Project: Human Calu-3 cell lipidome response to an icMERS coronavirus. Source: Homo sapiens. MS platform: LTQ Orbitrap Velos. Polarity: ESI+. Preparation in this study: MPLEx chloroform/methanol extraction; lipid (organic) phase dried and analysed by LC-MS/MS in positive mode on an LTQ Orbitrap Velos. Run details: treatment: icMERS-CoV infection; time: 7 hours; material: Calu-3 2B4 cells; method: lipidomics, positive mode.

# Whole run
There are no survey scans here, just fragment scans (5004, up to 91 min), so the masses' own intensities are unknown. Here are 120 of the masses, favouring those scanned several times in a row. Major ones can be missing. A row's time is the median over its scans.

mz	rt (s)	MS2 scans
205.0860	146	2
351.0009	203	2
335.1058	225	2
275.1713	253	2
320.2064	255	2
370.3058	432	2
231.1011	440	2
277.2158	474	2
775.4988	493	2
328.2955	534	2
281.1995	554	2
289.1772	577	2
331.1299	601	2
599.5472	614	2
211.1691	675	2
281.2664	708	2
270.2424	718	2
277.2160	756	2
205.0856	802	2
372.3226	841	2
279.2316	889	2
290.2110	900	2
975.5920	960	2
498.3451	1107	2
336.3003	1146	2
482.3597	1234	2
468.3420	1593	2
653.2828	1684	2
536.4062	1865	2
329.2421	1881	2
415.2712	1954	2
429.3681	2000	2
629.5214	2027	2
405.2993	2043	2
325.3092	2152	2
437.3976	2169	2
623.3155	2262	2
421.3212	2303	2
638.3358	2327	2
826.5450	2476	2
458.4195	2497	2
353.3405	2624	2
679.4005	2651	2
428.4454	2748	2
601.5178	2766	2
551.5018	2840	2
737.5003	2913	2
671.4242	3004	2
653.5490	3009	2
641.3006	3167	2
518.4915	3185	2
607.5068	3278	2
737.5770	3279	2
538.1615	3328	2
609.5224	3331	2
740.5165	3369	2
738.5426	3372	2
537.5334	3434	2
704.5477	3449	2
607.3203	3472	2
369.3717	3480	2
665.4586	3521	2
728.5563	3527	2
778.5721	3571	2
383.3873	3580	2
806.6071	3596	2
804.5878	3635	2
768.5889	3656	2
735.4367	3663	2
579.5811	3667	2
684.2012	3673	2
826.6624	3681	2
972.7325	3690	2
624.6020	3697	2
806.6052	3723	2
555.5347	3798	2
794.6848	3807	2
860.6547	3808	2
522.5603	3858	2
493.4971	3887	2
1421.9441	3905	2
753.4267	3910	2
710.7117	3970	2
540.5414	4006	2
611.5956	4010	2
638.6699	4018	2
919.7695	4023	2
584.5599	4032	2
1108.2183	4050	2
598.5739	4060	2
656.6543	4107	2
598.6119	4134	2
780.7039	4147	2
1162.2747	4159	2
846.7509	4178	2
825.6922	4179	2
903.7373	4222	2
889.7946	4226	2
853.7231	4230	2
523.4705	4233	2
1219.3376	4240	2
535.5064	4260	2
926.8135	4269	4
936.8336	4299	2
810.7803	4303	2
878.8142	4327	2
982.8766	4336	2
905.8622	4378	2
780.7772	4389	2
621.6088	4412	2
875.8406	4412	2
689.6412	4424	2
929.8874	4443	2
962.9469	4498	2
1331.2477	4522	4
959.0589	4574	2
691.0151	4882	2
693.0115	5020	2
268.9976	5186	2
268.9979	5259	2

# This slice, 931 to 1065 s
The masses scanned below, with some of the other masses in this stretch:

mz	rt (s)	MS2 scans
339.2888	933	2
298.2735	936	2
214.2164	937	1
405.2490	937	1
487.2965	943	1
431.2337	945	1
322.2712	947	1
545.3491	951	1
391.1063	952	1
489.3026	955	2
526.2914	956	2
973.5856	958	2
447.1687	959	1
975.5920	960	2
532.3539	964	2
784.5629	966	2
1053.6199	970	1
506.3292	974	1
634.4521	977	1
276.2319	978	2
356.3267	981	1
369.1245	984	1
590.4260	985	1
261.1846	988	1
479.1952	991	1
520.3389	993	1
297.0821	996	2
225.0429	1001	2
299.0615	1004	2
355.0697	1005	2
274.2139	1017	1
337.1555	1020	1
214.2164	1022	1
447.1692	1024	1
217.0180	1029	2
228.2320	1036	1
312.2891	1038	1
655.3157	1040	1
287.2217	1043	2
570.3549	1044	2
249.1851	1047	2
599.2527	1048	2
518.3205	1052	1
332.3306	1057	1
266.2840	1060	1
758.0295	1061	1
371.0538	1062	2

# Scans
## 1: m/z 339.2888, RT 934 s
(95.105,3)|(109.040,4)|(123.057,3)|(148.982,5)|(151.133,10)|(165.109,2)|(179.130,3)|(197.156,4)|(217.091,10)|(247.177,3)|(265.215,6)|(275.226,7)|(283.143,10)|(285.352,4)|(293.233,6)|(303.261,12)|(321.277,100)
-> Composition C21H39O3+; not identified further. A better scan would help confirm this.

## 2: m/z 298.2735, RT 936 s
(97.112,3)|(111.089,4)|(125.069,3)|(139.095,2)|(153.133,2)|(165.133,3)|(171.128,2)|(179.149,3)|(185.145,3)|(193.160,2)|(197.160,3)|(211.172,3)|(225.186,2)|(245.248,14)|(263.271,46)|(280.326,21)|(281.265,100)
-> Composition C18H36NO2+; not identified further. Some main peaks are unassigned, so the spectrum may be mixed.

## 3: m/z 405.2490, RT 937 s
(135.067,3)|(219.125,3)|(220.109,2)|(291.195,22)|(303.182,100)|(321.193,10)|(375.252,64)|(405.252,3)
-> Formula candidates: C21H33N4O4+, score 0.32.

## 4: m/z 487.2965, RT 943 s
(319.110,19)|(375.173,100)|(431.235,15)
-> Tentatively CC(C)(C)c1cc2c(c(C(C)(C)C)c1)OP(=O)(O)Oc1c(cc(C(C)(C)C)cc1C(C)(C)C)C2 (C29H43O4P, [M+H]+).
Structure candidates for C29H43O4P [M+H]+, most likely first:
  CC(C)(C)c1cc2c(c(C(C)(C)C)c1)OP(=O)(O)Oc1c(cc(C(C)(C)C)cc1C(C)(C)C)C2 (0.54)
  CC(C)(C)c1ccc2c(C(C)(C)C)c1Cc1c(C(C)(C)C)ccc(c1C(C)(C)C)OP(=O)(O)O2 (0.04)
  COP1(=O)Oc2c(cc(C(C)(C)C)cc2C(C)(C)C)-c2cc(C(C)(C)C)cc(C(C)(C)C)c2O1 (0.04)
  CC(C)(C)c1cc2c(c(C(C)(C)C)c1)Cc1c(cc(C(C)(C)C)cc1C(C)(C)C)OP(=O)(O)O2 (0.04)
  not listed (0.34)
Assigned peaks:
  431.235 C25H36O4P+
  375.173 C21H28O4P+
  319.110 C17H20O4P+

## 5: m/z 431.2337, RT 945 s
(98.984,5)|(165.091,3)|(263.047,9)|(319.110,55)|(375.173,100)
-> Losses from the precursor: C4H8 to 375.173. Formula candidates: C25H36O4P+, score 0.35.

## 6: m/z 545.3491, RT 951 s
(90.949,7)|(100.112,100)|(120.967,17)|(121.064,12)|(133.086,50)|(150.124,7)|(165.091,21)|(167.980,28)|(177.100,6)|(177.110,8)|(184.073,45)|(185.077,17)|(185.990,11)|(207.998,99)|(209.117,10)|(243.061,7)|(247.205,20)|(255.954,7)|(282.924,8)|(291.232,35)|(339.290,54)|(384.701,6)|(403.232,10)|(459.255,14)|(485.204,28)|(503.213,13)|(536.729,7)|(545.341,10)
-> Fragments with one fitting formula: 150.124 C5H16N3O2+, 133.086 C6H13O3+, 100.112 C6H14N+.

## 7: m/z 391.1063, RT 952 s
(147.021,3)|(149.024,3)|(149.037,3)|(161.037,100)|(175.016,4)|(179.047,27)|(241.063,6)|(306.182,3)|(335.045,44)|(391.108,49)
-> Likely metal adduct ion.

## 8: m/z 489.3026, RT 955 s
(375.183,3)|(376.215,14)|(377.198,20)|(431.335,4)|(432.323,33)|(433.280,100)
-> Tentative composition C29H44O4P+. The selected precursor is its M+2 isotope peak.

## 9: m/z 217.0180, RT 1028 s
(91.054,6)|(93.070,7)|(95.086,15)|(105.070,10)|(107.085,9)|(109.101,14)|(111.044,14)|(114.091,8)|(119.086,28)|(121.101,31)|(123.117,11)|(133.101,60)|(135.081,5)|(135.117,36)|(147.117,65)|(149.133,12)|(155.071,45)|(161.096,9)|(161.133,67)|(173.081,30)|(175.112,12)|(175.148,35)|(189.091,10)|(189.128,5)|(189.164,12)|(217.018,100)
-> Fragments with one fitting formula: 111.044 C6H7O2+, 93.070 C7H9+, 91.054 C7H7+.

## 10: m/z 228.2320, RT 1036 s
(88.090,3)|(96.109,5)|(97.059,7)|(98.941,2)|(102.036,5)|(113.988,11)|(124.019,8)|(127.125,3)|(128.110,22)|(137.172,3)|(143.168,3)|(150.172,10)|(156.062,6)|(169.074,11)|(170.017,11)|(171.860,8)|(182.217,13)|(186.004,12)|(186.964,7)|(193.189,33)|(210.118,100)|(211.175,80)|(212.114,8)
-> Tentative composition C14H30NO+. A better scan would help confirm this. Some main peaks are unassigned, so the spectrum may be mixed.

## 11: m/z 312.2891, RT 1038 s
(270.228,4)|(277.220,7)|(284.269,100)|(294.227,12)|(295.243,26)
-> Composition C19H38NO2+; not identified further. A better scan would help confirm this.

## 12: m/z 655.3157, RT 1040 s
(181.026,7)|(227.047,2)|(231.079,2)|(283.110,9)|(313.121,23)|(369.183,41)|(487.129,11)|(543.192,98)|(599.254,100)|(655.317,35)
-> Losses from the precursor: C4H8 to 599.254. Formula candidates: C40H44N2NaO5+, score 0.15.

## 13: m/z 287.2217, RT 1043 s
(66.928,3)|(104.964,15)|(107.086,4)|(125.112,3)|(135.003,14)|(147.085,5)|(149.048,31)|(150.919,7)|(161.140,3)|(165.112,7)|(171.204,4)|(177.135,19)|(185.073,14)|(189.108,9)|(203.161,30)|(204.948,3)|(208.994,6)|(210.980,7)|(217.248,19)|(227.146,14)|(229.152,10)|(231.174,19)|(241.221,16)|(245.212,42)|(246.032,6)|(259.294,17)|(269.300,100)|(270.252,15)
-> Tentative composition C16H31O4+. A better scan would help confirm this. Some main peaks are unassigned, so the spectrum may be mixed.

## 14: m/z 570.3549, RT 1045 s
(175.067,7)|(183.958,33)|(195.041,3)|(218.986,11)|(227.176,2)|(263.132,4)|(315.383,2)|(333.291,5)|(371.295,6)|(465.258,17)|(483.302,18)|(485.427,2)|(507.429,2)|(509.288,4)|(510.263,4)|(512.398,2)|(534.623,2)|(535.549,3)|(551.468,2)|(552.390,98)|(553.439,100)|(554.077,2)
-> Tentative composition C30H53NO7P+. Some main peaks are unassigned, so the spectrum may be mixed.

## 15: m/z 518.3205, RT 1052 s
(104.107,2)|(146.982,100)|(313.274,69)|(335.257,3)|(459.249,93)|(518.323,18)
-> Tentatively the lipid LPC 16:0 (C24H50NO7P, [M+Na]+).
Assigned peaks:
  518.323 C24H50NNaO7P+ (precursor)
  459.249 C21H41NaO7P+
  313.274 C19H37O3+
  146.982 C2H5NaO4P+

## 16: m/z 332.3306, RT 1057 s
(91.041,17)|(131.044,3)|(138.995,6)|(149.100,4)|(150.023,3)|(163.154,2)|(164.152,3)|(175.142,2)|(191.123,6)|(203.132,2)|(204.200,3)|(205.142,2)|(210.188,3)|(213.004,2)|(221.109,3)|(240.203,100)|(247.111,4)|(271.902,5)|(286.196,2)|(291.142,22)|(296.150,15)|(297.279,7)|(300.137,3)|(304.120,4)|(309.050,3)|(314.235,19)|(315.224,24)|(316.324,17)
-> Composition C23H42N+; not identified further. A better scan would help confirm this. Some main peaks are unassigned, so the spectrum may be mixed.

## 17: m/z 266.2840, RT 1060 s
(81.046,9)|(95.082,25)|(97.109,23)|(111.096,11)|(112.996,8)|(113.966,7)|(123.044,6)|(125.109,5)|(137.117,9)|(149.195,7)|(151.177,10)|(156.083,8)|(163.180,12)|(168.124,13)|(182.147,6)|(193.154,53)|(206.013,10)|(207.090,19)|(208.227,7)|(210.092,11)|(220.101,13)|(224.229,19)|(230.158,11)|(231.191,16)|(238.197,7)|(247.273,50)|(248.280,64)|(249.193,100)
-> Tentative composition C18H36N+. Some main peaks are unassigned, so the spectrum may be mixed.

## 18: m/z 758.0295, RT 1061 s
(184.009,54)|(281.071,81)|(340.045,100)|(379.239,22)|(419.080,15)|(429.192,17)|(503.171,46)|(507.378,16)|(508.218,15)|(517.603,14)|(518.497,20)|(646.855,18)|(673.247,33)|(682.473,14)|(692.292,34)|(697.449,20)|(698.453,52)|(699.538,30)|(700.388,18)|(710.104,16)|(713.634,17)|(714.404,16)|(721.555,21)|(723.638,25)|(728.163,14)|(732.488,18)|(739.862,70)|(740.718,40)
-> Likely siloxane background ion. A better scan would help confirm this.

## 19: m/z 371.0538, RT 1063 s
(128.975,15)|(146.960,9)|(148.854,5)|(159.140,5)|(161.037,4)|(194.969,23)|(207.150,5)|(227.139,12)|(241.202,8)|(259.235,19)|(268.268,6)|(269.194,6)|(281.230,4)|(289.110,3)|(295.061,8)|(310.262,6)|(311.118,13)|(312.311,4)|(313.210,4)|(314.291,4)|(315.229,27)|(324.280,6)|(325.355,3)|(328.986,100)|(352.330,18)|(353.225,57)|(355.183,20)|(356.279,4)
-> Likely metal adduct ion. A better scan would help confirm this.

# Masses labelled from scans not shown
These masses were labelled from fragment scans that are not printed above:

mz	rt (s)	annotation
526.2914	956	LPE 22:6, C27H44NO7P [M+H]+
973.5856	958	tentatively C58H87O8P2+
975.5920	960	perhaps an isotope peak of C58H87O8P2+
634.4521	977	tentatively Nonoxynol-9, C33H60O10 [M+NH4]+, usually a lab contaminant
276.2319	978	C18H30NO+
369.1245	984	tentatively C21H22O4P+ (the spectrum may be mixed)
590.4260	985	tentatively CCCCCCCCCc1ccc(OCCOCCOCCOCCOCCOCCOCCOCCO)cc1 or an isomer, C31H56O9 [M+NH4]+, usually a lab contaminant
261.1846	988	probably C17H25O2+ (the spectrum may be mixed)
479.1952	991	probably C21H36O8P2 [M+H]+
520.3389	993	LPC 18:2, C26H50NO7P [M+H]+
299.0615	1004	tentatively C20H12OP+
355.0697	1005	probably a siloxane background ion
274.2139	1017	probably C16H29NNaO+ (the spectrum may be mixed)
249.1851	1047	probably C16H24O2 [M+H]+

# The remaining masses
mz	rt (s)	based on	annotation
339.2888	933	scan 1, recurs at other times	probably C21H39O3+ (perhaps background, or a peak's tail)
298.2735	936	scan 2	probably C18H36NO2+ (the spectrum may be mixed)
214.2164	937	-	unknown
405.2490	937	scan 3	unknown
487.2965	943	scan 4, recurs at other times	tentatively CC(C)(C)c1cc2c(c(C(C)(C)C)c1)OP(=O)(O)Oc1c(cc(C(C)(C)C)cc1C(C)(C)C)C2, C29H43O4P [M+H]+, usually a lab contaminant (perhaps background, or a peak's tail)
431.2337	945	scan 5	unknown
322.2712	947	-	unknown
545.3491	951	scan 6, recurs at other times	unknown (perhaps background, or a peak's tail)
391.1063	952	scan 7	probably a metal adduct ion
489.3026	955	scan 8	perhaps an isotope peak of C29H44O4P+
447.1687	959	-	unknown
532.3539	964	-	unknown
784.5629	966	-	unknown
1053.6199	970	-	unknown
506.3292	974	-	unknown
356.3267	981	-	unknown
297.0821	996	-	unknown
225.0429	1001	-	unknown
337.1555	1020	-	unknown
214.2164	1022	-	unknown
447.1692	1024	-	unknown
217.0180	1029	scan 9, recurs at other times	unknown (perhaps background, or a peak's tail)
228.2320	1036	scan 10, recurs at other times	tentatively C14H30NO+ (the spectrum may be mixed) (perhaps background, or a peak's tail)
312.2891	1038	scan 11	probably C19H38NO2+
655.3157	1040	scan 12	unknown
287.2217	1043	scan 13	tentatively C16H31O4+ (the spectrum may be mixed)
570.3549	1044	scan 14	tentatively C30H53NO7P+ (the spectrum may be mixed)
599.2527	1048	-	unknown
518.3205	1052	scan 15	tentatively LPC 16:0, C24H50NO7P [M+Na]+
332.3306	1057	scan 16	probably C23H42N+ (the spectrum may be mixed)
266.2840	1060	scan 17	tentatively C18H36N+ (the spectrum may be mixed)
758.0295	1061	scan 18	probably a siloxane background ion
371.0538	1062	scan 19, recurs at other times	probably a metal adduct ion (perhaps background, or a peak's tail)